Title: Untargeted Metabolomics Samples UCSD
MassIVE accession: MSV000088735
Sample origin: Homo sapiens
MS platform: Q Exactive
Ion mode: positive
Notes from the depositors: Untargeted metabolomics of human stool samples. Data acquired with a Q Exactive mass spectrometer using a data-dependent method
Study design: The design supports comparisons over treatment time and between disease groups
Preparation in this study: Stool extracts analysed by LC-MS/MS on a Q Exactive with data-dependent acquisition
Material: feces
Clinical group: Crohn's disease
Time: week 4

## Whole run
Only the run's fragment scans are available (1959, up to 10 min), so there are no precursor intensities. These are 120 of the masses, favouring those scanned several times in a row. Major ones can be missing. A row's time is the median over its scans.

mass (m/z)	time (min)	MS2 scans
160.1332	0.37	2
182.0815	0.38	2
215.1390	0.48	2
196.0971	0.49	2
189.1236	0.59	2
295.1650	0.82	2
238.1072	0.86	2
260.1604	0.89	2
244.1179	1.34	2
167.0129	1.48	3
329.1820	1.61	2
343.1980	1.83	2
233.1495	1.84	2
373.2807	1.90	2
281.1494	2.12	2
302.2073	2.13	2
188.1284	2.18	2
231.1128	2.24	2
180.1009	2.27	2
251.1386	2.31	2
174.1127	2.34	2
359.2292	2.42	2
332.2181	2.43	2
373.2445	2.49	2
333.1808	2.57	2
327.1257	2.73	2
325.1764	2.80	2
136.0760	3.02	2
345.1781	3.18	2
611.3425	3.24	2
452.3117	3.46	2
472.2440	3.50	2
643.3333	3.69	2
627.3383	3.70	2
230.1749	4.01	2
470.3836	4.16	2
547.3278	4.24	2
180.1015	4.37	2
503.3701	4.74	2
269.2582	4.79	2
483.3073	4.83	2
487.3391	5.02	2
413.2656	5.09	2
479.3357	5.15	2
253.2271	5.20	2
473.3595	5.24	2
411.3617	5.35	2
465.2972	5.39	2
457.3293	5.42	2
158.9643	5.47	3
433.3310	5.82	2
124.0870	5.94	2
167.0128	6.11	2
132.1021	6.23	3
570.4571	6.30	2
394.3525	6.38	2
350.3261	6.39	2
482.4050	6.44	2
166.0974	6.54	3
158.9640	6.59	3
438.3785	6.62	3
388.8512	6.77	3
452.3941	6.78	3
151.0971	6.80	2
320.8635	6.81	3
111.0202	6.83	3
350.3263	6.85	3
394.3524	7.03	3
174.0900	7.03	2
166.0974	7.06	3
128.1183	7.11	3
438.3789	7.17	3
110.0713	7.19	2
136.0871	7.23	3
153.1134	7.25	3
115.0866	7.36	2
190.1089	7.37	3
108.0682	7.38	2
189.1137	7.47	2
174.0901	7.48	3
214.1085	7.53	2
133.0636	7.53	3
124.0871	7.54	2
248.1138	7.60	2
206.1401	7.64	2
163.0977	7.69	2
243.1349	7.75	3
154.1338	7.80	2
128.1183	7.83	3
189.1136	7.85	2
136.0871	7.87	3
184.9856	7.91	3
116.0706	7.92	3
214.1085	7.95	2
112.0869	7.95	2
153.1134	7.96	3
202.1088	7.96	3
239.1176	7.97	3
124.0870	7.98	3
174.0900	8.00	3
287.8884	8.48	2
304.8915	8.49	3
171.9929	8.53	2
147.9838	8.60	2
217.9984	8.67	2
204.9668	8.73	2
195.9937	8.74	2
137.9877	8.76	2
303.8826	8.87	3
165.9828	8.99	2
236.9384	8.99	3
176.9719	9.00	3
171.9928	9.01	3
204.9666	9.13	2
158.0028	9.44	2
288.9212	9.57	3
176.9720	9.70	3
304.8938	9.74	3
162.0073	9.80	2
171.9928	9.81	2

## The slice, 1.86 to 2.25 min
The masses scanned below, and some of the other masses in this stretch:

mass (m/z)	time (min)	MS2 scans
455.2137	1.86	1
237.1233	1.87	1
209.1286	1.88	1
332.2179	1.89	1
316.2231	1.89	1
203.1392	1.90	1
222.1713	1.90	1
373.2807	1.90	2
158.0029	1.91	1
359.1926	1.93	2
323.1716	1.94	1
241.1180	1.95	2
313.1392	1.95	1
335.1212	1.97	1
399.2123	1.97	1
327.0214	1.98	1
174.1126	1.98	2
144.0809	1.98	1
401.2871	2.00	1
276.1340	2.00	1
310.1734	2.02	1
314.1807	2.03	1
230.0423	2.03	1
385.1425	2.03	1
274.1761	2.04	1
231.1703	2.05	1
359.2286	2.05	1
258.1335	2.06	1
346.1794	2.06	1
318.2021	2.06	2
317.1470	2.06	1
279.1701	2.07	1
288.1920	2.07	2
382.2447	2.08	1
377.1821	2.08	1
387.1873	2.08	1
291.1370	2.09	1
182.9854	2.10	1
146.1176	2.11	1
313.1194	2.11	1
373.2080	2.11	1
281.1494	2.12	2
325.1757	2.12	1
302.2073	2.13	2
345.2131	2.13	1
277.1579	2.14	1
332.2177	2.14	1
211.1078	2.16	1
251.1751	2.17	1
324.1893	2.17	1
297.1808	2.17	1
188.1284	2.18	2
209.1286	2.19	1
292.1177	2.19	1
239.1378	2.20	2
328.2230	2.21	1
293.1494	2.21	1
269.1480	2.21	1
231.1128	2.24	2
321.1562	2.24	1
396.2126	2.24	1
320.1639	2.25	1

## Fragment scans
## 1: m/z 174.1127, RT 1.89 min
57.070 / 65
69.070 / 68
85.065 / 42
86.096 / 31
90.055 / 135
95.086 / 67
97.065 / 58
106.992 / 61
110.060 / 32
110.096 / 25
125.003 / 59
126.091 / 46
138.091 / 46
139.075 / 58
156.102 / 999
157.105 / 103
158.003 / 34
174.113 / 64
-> Likely formula C8H15NO3 ([M+H]+, ion C8H16NO3+). (p = 0.79).
Peak formulas, by exact mass: m/z 57.070 C4H9+ (loss of C4H7NO3); m/z 69.070 C5H9+ (loss of C3H7NO3); m/z 85.065 C5H9O+ (loss of C3H7NO2); m/z 90.055 C3H8NO2+ (loss of C5H8O); m/z 95.086 C7H11+ (loss of CH5NO3); m/z 97.065 C6H9O+ (loss of C2H7NO2); m/z 126.091 C7H12NO+ (loss of CH4O2); m/z 138.091 C8H12NO+ (loss of 2 H2O); m/z 139.075 C8H11O2+ (loss of H2O + NH3); m/z 156.102 C8H14NO2+ (loss of H2O); m/z 174.113 precursor
Chance of each structure for C8H15NO3 [M+H]+: 8-amino-3-oxooctanoic acid, NCCCCCC(=O)CC(=O)O (0.10); other (0.90)

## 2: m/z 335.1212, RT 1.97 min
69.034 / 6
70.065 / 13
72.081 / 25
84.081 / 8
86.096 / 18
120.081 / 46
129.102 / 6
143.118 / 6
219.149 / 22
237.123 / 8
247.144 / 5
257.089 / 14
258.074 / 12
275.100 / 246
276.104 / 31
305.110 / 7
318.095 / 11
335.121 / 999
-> Likely formula C14H20N2O6 ([M+Na]+, ion C14H20N2NaO6+). (p = 0.74).
Peak formulas, by exact mass: m/z 70.065 C4H8N+; m/z 72.081 C4H10N+; m/z 86.096 C5H12N+; m/z 120.081 C8H10N+; m/z 257.089 C12H14N2NaO3+ (loss of C2H6O3); m/z 258.074 C12H13NNaO4+ (loss of C2H7NO2); m/z 275.100 C12H16N2NaO4+ (loss of C2H4O2); m/z 318.095 C14H17NNaO6+ (loss of NH3); m/z 335.121 precursor

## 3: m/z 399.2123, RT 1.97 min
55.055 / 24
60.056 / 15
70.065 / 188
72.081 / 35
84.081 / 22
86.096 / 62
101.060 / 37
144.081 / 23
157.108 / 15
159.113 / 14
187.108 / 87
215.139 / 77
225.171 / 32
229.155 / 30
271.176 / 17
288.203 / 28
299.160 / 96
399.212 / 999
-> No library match. No confident formula. Small ions: 159.113 C7H15N2O2+, 157.108 C6H13N4O+, 144.081 C10H10N+, 101.060 C5H9O2+, 86.096 C5H12N+, 84.081 C5H10N+, 72.081 C4H10N+, 70.065 C4H8N+, 55.055 C4H7+.

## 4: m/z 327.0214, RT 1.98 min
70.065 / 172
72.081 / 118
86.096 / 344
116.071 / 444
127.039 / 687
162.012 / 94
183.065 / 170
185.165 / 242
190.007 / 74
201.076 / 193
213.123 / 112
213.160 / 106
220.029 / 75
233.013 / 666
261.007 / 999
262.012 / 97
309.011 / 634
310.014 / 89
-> Likely Hirudonucleodisulfide b, CSc1c(C(O)CO)sc2nc3[nH]c(=O)[nH]c(=O)c3nc12 (C11H10N4O4S2, [M+H]+). (p = 0.73).
Peak formulas, by exact mass: m/z 127.039 C6H7O3+ (loss of C5H4N4OS2); m/z 162.012 C7H4N3S+ (loss of C4H7NO4S); m/z 233.013 C9H5N4O2S+ (loss of C2H6O2S); m/z 309.011 C11H9N4O3S2+ (loss of H2O)
Chance of each structure for C11H10N4O4S2 [M+H]+: Hirudonucleodisulfide b, CSc1c(C(O)CO)sc2nc3[nH]c(=O)[nH]c(=O)c3nc12 (0.73); other (0.27)

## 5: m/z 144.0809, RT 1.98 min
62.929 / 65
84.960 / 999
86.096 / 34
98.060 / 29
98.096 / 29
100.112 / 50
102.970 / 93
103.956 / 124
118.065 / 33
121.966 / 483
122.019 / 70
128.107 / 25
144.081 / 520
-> Tentative composition C10H10N+. Some main peaks are unassigned, so the spectrum may be mixed.

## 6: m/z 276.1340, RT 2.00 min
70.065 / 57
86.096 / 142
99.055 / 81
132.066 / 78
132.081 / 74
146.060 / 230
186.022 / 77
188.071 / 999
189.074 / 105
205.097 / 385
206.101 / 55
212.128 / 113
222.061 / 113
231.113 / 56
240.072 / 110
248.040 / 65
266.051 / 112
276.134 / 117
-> Likely Alanyl-tryptophan, CC(N)C(=O)NC(Cc1c[nH]c2ccccc12)C(=O)O or a close isomer (C14H17N3O3, [M+H]+). (p = 0.71). Class: Carboxylic acids and derivatives.
Peak formulas, by exact mass: m/z 70.065 C4H8N+; m/z 86.096 C5H12N+ (loss of C9H6N2O3); m/z 99.055 C4H7N2O+ (loss of C10H11NO2); m/z 132.066 C5H10NO3+ (loss of C9H8N2); m/z 132.081 C9H10N+ (loss of C5H8N2O3); m/z 146.060 C9H8NO+ (loss of C5H10N2O2); m/z 188.071 C11H10NO2+ (loss of C3H8N2O); m/z 205.097 C11H13N2O2+ (loss of C3H5NO); m/z 231.113 C13H15N2O2+ (loss of CH3NO); m/z 276.134 precursor

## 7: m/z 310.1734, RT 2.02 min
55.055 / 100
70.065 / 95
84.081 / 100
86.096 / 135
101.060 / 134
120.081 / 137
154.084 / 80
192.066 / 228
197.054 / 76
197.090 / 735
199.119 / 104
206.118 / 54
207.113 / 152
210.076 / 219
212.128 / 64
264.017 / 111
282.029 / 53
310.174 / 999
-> Likely formula C13H25N3O4 ([M+Na]+, ion C13H25N3NaO4+). This scan alone may not settle the call. (p = 0.76).
Peak formulas, by exact mass: m/z 55.055 C4H7+; m/z 70.065 C4H8N+; m/z 84.081 C5H10N+; m/z 86.096 C5H12N+; m/z 101.060 C5H9O2+; m/z 120.081 C8H10N+; m/z 154.084 C6H13NNaO2+ (loss of C7H12N2O2); m/z 197.054 C6H10N2NaO4+ (loss of C7H15N); m/z 197.090 C7H14N2NaO3+ (loss of C6H11NO); m/z 206.118 C12H16NO2+; m/z 207.113 C11H15N2O2+; m/z 212.128 C11H18NO3+ (loss of C2H7N2NaO); m/z 310.174 precursor

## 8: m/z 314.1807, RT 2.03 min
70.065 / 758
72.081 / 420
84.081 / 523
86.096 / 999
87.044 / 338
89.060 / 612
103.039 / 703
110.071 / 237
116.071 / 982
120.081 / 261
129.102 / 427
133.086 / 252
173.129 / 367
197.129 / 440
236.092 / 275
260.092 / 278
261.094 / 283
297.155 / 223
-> Tentative composition C12H28NO8+. (p = 0.82).
Peak formulas, by exact mass: m/z 87.044 C4H7O2+; m/z 89.060 C4H9O2+; m/z 103.039 C4H7O3+; m/z 133.086 C6H13O3+ (loss of C6H15NO5); m/z 297.155 C12H25O8+ (loss of NH3)

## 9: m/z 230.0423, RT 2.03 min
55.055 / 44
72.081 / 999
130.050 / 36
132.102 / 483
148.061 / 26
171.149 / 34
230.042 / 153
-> The ion is C10H9NNaO4+. This ion alone may not settle the call. Some main peaks are unassigned, so the spectrum may be mixed.

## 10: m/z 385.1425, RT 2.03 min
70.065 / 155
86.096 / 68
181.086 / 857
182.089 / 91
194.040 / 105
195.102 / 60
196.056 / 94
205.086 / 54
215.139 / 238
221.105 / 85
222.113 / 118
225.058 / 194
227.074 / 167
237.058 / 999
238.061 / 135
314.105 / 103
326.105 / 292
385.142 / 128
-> Likely formula C17H24N2O6S ([M+H]+, ion C17H25N2O6S+). (p = 0.71).
Peak formulas, by exact mass: m/z 70.065 C4H8N+; m/z 86.096 C5H12N+; m/z 181.086 C10H13O3+; m/z 194.040 C10H10O2S+•; m/z 195.102 C11H15O3+ (loss of C6H10N2O3S); m/z 205.086 C12H13O3+ (loss of C5H12N2O3S); m/z 215.139 C10H19N2O3+ (loss of C7H6O3S); m/z 222.113 C12H16NO3+ (loss of C5H9NO3S); m/z 225.058 C11H13O3S+ (loss of C6H12N2O3); m/z 227.074 C11H15O3S+ (loss of C6H10N2O3); m/z 237.058 C12H13O3S+ (loss of C5H12N2O3); m/z 314.105 C14H20NO5S+ (loss of C3H5NO); m/z 326.105 C15H20NO5S+ (loss of C2H5NO); m/z 385.142 precursor

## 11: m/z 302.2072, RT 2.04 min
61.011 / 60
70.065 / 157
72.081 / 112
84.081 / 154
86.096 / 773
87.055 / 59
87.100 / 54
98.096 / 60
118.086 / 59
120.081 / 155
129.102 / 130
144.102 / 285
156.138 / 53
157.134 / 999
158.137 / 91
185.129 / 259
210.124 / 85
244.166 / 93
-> Tentatively Ala-Ile-Val, CCC(C)C(NC(=O)C(C)N)C(=O)NC(C(=O)O)C(C)C or a related isomer (C14H27N3O4, [M+H]+). (p = 0.52).
Peak formulas, by exact mass: m/z 70.065 C4H8N+; m/z 72.081 C4H10N+; m/z 84.081 C5H10N+; m/z 86.096 C5H12N+; m/z 87.055 C3H7N2O+; m/z 98.096 C6H12N+; m/z 118.086 C5H12NO2+ (loss of C9H16N2O2); m/z 120.081 C8H10N+; m/z 129.102 C6H13N2O+ (loss of C8H15NO3); m/z 144.102 C7H14NO2+ (loss of C7H14N2O2); m/z 156.138 C9H18NO+ (loss of C5H10N2O3); m/z 157.134 C8H17N2O+ (loss of C6H11NO3); m/z 185.129 C9H17N2O2+ (loss of C5H11NO2); m/z 244.166 C11H22N3O3+ (loss of C3H6O)

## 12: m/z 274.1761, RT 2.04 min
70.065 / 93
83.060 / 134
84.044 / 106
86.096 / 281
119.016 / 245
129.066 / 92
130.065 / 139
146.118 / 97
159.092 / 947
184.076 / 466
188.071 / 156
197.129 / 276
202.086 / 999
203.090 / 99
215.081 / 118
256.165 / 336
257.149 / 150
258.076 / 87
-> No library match. No confident formula. Mass differences fit NH3 to 257.149, H2O to 256.165. Small ions: 146.118 C7H16NO2+, 129.066 C5H9N2O2+, 86.096 C5H12N+, 84.044 C4H6NO+, 83.060 C4H7N2+, 70.065 C4H8N+.

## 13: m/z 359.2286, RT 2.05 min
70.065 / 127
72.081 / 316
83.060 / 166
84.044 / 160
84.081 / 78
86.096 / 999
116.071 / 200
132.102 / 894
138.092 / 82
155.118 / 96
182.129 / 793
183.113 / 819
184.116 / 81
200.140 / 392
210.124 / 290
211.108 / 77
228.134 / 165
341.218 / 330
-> Tentatively Gln-Val-Leu, CC(C)CC(NC(=O)C(NC(=O)C(N)CCC(N)=O)C(C)C)C(=O)O or a related isomer (C16H30N4O5, [M+H]+). (p = 0.52).
Peak formulas, by exact mass: m/z 70.065 C4H8N+; m/z 72.081 C4H10N+; m/z 83.060 C4H7N2+; m/z 84.044 C4H6NO+; m/z 84.081 C5H10N+; m/z 86.096 C5H12N+; m/z 116.071 C5H10NO2+; m/z 132.102 C6H14NO2+; m/z 138.092 C8H12NO+; m/z 155.118 C8H15N2O+; m/z 182.129 C9H16N3O+ (loss of C7H15NO4); m/z 183.113 C9H15N2O2+ (loss of C7H16N2O3); m/z 200.140 C9H18N3O2+ (loss of C7H13NO3); m/z 210.124 C10H16N3O2+ (loss of C6H15NO3); m/z 211.108 C10H15N2O3+ (loss of C6H16N2O2); m/z 228.134 C10H18N3O3+ (loss of C6H13NO2); m/z 341.218 C16H29N4O4+ (loss of H2O)
Chance of each structure for C16H30N4O5 [M+H]+: Gln-Val-Leu, CC(C)CC(NC(=O)C(NC(=O)C(N)CCC(N)=O)C(C)C)C(=O)O (0.33); Gln-Val-Ile, CCC(C)C(NC(=O)C(NC(=O)C(N)CCC(N)=O)C(C)C)C(=O)O (0.12); other (0.55)

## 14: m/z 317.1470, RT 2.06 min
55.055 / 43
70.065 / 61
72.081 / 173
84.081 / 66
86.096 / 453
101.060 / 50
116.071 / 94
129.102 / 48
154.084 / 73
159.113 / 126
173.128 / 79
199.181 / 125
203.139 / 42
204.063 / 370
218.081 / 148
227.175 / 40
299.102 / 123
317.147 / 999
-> Tentatively H-Leu-Tyr-OH, CC(C)CC(N)C(=O)NC(Cc1ccc(O)cc1)C(=O)O or a related isomer (C15H22N2O4, [M+Na]+). This scan alone may not settle the call. (p = 0.54).
Peak formulas, by exact mass: m/z 55.055 C4H7+; m/z 70.065 C4H8N+; m/z 72.081 C4H10N+; m/z 84.081 C5H10N+; m/z 86.096 C5H12N+; m/z 101.060 C5H9O2+; m/z 116.071 C5H10NO2+; m/z 129.102 C6H13N2O+ (loss of C9H9NaO3); m/z 154.084 C6H13NNaO2+ (loss of C9H9NO2); m/z 159.113 C7H15N2O2+ (loss of C8H7NaO2); m/z 173.128 C8H17N2O2+ (loss of C7H5NaO2); m/z 203.139 C9H19N2O3+ (loss of C6H3NaO); m/z 204.063 C9H11NNaO3+ (loss of C6H11NO); m/z 218.081 C12H12NO3+; m/z 317.147 precursor
Chance of each structure for C15H22N2O4 [M+Na]+: H-Leu-Tyr-OH, CC(C)CC(N)C(=O)NC(Cc1ccc(O)cc1)C(=O)O (0.05); H-Tyr-Ile-OH, CCC(C)C(NC(=O)C(N)Cc1ccc(O)cc1)C(=O)O (0.04); H-Tyr-Leu-OH, CC(C)CC(NC(=O)C(N)Cc1ccc(O)cc1)C(=O)O (0.03); Ile-Tyr, CCC(C)C(N)C(=O)NC(Cc1ccc(O)cc1)C(=O)O (0.03); other (0.85)

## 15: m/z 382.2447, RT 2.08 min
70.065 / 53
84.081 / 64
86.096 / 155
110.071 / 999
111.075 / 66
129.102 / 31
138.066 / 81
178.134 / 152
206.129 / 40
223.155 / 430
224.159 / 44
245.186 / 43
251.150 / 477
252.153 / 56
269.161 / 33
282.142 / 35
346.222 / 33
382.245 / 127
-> Tentatively CCC(C)C(NC(=O)C(Cc1cnc[nH]1)NC(=O)C(N)CC(C)C)C(=O)O or a related isomer (C18H31N5O4, [M+H]+). (p = 0.52).
Peak formulas, by exact mass: m/z 70.065 C4H8N+; m/z 84.081 C5H10N+; m/z 86.096 C5H12N+; m/z 110.071 C5H8N3+; m/z 138.066 C6H8N3O+; m/z 178.134 C10H16N3+; m/z 223.155 C11H19N4O+ (loss of C7H13NO3); m/z 245.186 C12H25N2O3+ (loss of C6H7N3O); m/z 251.150 C12H19N4O2+ (loss of C6H13NO2); m/z 382.245 precursor

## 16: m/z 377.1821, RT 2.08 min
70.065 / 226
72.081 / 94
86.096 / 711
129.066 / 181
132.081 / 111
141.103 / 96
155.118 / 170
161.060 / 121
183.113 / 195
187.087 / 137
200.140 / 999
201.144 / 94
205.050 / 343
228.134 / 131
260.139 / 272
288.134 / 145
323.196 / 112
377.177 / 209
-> Likely formula C18H24N4O5 ([M+H]+, ion C18H25N4O5+). This scan alone may not settle the call. (p = 0.88).
Peak formulas, by exact mass: m/z 70.065 C4H8N+; m/z 72.081 C4H10N+; m/z 86.096 C5H12N+; m/z 129.066 C5H9N2O2+; m/z 132.081 C9H10N+; m/z 141.103 C7H13N2O+; m/z 155.118 C8H15N2O+; m/z 161.060 C10H9O2+; m/z 183.113 C9H15N2O2+ (loss of C9H10N2O3); m/z 187.087 C11H11N2O+ (loss of C7H14N2O4); m/z 200.140 C9H18N3O2+ (loss of C9H7NO3); m/z 205.050 C11H9O4+ (loss of C7H16N4O); m/z 228.134 C10H18N3O3+ (loss of C8H7NO2); m/z 260.139 C14H18N3O2+ (loss of C4H7NO3); m/z 288.134 C15H18N3O3+ (loss of C3H7NO2)
Chance of each structure for C18H24N4O5 [M+H]+: CC(NC(=O)C(Cc1c[nH]c2ccccc12)NC(=O)C(N)C(C)O)C(=O)O (0.44); other (0.56)

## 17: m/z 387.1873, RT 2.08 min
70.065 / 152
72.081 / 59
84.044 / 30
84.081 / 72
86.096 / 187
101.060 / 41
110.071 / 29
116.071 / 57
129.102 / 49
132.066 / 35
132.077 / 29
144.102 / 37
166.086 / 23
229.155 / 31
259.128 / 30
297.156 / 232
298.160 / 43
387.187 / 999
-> Tentative composition C16H27N4O7+. (p = 0.81).
Peak formulas, by exact mass: m/z 70.065 C4H8N+; m/z 72.081 C4H10N+; m/z 84.044 C4H6NO+; m/z 84.081 C5H10N+; m/z 86.096 C5H12N+; m/z 101.060 C5H9O2+; m/z 110.071 C5H8N3+; m/z 116.071 C5H10NO2+; m/z 129.102 C6H13N2O+; m/z 132.066 C5H10NO3+; m/z 132.077 C4H10N3O2+; m/z 144.102 C7H14NO2+; m/z 166.086 C9H12NO2+; m/z 229.155 C11H21N2O3+ (loss of C5H6N2O4); m/z 259.128 C11H19N2O5+ (loss of C5H8N2O2); m/z 297.156 C13H21N4O4+ (loss of C3H6O3); m/z 387.187 precursor

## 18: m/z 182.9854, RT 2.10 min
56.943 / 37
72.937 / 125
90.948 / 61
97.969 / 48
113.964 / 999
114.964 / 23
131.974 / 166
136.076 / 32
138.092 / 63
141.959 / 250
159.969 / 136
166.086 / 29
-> Reads as inorganic or metal-containing ion. (p = 0.80)

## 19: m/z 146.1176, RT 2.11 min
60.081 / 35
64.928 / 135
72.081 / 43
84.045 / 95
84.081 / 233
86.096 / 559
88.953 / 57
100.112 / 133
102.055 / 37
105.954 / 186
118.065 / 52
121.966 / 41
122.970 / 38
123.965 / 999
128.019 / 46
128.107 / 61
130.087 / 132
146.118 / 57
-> The ion is C7H16NO2+. Some main peaks are unassigned, so the spectrum may be mixed.

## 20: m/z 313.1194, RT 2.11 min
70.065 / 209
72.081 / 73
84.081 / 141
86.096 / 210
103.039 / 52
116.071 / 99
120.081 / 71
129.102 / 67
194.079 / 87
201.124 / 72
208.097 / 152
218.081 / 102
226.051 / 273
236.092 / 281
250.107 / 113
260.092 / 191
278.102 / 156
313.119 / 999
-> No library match. No confident formula. Small ions: 129.102 C6H13N2O+, 120.081 C8H10N+, 116.071 C5H10NO2+, 103.039 C4H7O3+, 86.096 C5H12N+, 84.081 C5H10N+, 72.081 C4H10N+, 70.065 C4H8N+.

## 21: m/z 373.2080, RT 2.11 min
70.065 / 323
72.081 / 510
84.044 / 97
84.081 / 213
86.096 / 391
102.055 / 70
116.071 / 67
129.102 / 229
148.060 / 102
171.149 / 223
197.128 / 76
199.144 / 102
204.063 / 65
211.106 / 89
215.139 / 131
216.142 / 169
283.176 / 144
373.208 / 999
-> Tentative composition C16H29N4O6+. (p = 0.59).
Peak formulas, by exact mass: m/z 70.065 C4H8N+; m/z 72.081 C4H10N+; m/z 84.044 C4H6NO+; m/z 84.081 C5H10N+; m/z 86.096 C5H12N+; m/z 102.055 C4H8NO2+; m/z 116.071 C5H10NO2+; m/z 129.102 C6H13N2O+; m/z 148.060 C5H10NO4+; m/z 171.149 C9H19N2O+; m/z 197.128 C10H17N2O2+ (loss of C6H12N2O4); m/z 199.144 C10H19N2O2+ (loss of C6H10N2O4); m/z 215.139 C10H19N2O3+ (loss of C6H10N2O3); m/z 283.176 C13H23N4O3+ (loss of C3H6O3); m/z 373.208 precursor

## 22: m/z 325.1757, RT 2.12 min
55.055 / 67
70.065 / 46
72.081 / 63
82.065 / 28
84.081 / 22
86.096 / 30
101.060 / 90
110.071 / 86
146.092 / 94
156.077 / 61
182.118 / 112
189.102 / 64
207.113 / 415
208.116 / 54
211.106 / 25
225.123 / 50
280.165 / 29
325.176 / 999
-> Tentative composition C16H25N2O5+. (p = 0.53).
Peak formulas, by exact mass: m/z 55.055 C4H7+; m/z 70.065 C4H8N+; m/z 72.081 C4H10N+; m/z 82.065 C5H8N+; m/z 84.081 C5H10N+; m/z 86.096 C5H12N+; m/z 101.060 C5H9O2+; m/z 182.118 C10H16NO2+ (loss of C6H9NO3); m/z 189.102 C11H13N2O+ (loss of C5H12O4); m/z 207.113 C11H15N2O2+ (loss of C5H10O3); m/z 225.123 C11H17N2O3+ (loss of C5H8O2); m/z 325.176 precursor

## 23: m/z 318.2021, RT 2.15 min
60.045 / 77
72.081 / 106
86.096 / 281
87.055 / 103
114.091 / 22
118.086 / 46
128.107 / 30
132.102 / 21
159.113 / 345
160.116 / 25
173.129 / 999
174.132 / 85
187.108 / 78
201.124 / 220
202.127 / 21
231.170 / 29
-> Likely formula C14H27N3O5 ([M+H]+, ion C14H28N3O5+). (p = 0.99).
Peak formulas, by exact mass: m/z 60.045 C2H6NO+; m/z 72.081 C4H10N+; m/z 86.096 C5H12N+; m/z 87.055 C3H7N2O+; m/z 118.086 C5H12NO2+; m/z 159.113 C7H15N2O2+ (loss of C7H13NO3); m/z 173.129 C8H17N2O2+ (loss of C6H11NO3); m/z 187.108 C8H15N2O3+ (loss of C6H13NO2); m/z 201.124 C9H17N2O3+ (loss of C5H11NO2)
Chance of each structure for C14H27N3O5 [M+H]+: Ser-Val-Ile, CCC(C)C(NC(=O)C(NC(=O)C(N)CO)C(C)C)C(=O)O (0.20); Ser-Val-Leu, CC(C)CC(NC(=O)C(NC(=O)C(N)CO)C(C)C)C(=O)O (0.15); Ser-Leu-Val, CC(C)CC(NC(=O)C(N)CO)C(=O)NC(C(=O)O)C(C)C (0.07); other (0.58)

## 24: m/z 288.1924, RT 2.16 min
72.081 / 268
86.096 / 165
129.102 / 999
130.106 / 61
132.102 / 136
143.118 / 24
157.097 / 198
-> Elutes with scan 7, and together they fit one molecule, C13H25N3O4, as [M+Na]+ there and [M+H]+ here. That would make the ion C13H26N3O4+.
Peak formulas, by exact mass: m/z 72.081 C4H10N+; m/z 86.096 C5H12N+; m/z 129.102 C6H13N2O+ (loss of C7H13NO3); m/z 132.102 C6H14NO2+ (loss of C7H12N2O2); m/z 157.097 C7H13N2O2+ (loss of C6H13NO2)
Chance of each structure for C13H25N3O4 [M+H]+: Gly-Val-Leu, CC(C)CC(NC(=O)C(NC(=O)CN)C(C)C)C(=O)O (0.32); Gly-Val-Ile, CCC(C)C(NC(=O)C(NC(=O)CN)C(C)C)C(=O)O (0.07); other (0.61)

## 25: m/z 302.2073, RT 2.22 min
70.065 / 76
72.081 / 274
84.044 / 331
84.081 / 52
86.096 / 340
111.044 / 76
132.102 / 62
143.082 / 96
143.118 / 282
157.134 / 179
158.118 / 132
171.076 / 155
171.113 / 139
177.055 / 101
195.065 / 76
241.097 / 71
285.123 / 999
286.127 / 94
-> Likely formula C14H27N3O4 ([M+H]+, ion C14H28N3O4+). (p = 0.95).
Peak formulas, by exact mass: m/z 70.065 C4H8N+; m/z 72.081 C4H10N+; m/z 84.044 C4H6NO+; m/z 84.081 C5H10N+; m/z 86.096 C5H12N+; m/z 111.044 C6H7O2+ (loss of C8H21N3O2); m/z 132.102 C6H14NO2+ (loss of C8H14N2O2); m/z 143.082 C6H11N2O2+ (loss of C8H17NO2); m/z 143.118 C7H15N2O+ (loss of C7H13NO3); m/z 157.134 C8H17N2O+ (loss of C6H11NO3); m/z 158.118 C8H16NO2+ (loss of C6H12N2O2); m/z 171.076 C7H11N2O3+ (loss of C7H17NO); m/z 171.113 C8H15N2O2+ (loss of C6H13NO2)

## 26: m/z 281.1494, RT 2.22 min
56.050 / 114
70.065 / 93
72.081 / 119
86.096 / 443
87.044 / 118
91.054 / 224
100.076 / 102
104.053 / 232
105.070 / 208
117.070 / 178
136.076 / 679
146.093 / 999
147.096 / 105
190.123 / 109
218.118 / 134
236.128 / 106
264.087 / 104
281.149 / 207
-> Tentative composition C14H21N2O4+. (p = 0.53).
Peak formulas, by exact mass: m/z 56.050 C3H6N+; m/z 70.065 C4H8N+; m/z 72.081 C4H10N+; m/z 86.096 C5H12N+ (loss of C9H9NO4); m/z 87.044 C4H7O2+ (loss of C10H14N2O2); m/z 91.054 C7H7+ (loss of C7H14N2O4); m/z 100.076 C5H10NO+ (loss of C9H11NO3); m/z 105.070 C8H9+ (loss of C6H12N2O4); m/z 117.070 C9H9+ (loss of C5H12N2O4); m/z 136.076 C8H10NO+ (loss of C6H11NO3); m/z 190.123 C12H16NO+ (loss of C2H5NO3); m/z 218.118 C13H16NO2+ (loss of CH5NO2); m/z 236.128 C13H18NO3+ (loss of CH3NO); m/z 281.149 precursor

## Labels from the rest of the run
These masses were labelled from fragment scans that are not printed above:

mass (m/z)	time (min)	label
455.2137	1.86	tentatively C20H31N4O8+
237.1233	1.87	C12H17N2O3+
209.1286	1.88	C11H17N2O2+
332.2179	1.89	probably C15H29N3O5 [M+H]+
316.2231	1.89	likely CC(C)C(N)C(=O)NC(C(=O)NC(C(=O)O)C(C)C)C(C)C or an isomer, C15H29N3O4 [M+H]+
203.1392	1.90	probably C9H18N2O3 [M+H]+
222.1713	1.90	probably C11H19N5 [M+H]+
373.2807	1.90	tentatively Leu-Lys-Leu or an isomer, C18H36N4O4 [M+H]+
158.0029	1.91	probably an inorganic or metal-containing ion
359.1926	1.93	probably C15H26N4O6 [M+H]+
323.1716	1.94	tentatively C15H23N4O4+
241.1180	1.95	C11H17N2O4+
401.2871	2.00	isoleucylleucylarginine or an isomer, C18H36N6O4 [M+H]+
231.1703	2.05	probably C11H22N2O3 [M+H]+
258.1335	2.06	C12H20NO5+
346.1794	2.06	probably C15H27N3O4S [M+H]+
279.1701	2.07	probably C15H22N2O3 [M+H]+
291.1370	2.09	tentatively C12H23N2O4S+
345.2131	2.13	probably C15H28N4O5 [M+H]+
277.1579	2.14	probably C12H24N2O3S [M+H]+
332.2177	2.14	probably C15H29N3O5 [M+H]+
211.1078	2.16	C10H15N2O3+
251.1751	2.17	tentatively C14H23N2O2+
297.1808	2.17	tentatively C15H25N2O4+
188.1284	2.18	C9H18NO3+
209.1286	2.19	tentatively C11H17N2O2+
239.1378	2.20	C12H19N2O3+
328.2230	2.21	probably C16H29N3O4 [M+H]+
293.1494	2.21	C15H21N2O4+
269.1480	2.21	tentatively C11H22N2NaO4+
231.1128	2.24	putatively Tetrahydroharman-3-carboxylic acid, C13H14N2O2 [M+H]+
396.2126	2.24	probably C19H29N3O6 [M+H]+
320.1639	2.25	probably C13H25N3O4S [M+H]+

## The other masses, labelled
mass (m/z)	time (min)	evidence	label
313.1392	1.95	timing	probably [M+H]+ of the molecule that gives 335.1212 (C14H20N2O6)
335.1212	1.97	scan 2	probably C14H20N2O6 [M+Na]+
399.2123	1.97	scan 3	no label
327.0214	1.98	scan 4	likely Hirudonucleodisulfide b, C11H10N4O4S2 [M+H]+
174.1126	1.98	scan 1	probably C8H15NO3 [M+H]+
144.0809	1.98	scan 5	tentatively C10H10N+ (the spectrum may be mixed)
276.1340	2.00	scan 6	likely Alanyl-tryptophan or an isomer, C14H17N3O3 [M+H]+
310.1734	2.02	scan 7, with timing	probably [M+Na]+ of the molecule that gives 288.1920 (C13H25N3O4)
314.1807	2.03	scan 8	tentatively C12H28NO8+
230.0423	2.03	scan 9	probably C10H9NNaO4+ (the spectrum may be mixed)
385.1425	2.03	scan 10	probably C17H24N2O6S [M+H]+
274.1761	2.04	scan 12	no label
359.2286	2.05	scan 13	tentatively Gln-Val-Leu or an isomer, C16H30N4O5 [M+H]+
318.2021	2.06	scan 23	probably C14H27N3O5 [M+H]+
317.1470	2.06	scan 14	tentatively H-Leu-Tyr-OH or an isomer, C15H22N2O4 [M+Na]+
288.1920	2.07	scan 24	probably C13H25N3O4 [M+H]+
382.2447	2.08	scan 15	tentatively CCC(C)C(NC(=O)C(Cc1cnc[nH]1)NC(=O)C(N)CC(C)C)C(=O)O or an isomer, C18H31N5O4 [M+H]+
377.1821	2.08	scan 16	probably C18H24N4O5 [M+H]+
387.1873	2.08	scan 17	tentatively C16H27N4O7+
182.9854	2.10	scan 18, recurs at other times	probably an inorganic or metal-containing ion (perhaps background, or a peak's tail)
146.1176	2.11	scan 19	probably C7H16NO2+ (the spectrum may be mixed)
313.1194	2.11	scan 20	no label
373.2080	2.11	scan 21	tentatively C16H29N4O6+
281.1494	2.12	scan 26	tentatively C14H21N2O4+
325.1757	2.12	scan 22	tentatively C16H25N2O5+
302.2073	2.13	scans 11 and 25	tentatively Ala-Ile-Val or an isomer, C14H27N3O4 [M+H]+
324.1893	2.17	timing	probably [M+Na]+ of the molecule that gives 302.2073 (tentatively Ala-Ile-Val or an isomer)
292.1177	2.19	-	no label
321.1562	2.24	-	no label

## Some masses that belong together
- At 1.97 min, 2 masses probably come from one molecule, C14H20N2O6: 335.1212 [M+Na]+ and 313.1392 [M+H]+.
- At 2.07 min, 2 masses probably come from one molecule, C13H25N3O4: 288.1920 [M+H]+ and 310.1734 [M+Na]+.
- At 2.13 min, 2 masses probably come from one molecule, tentatively Ala-Ile-Val or an isomer (C14H27N3O4): 302.2073 [M+H]+ and 324.1893 [M+Na]+.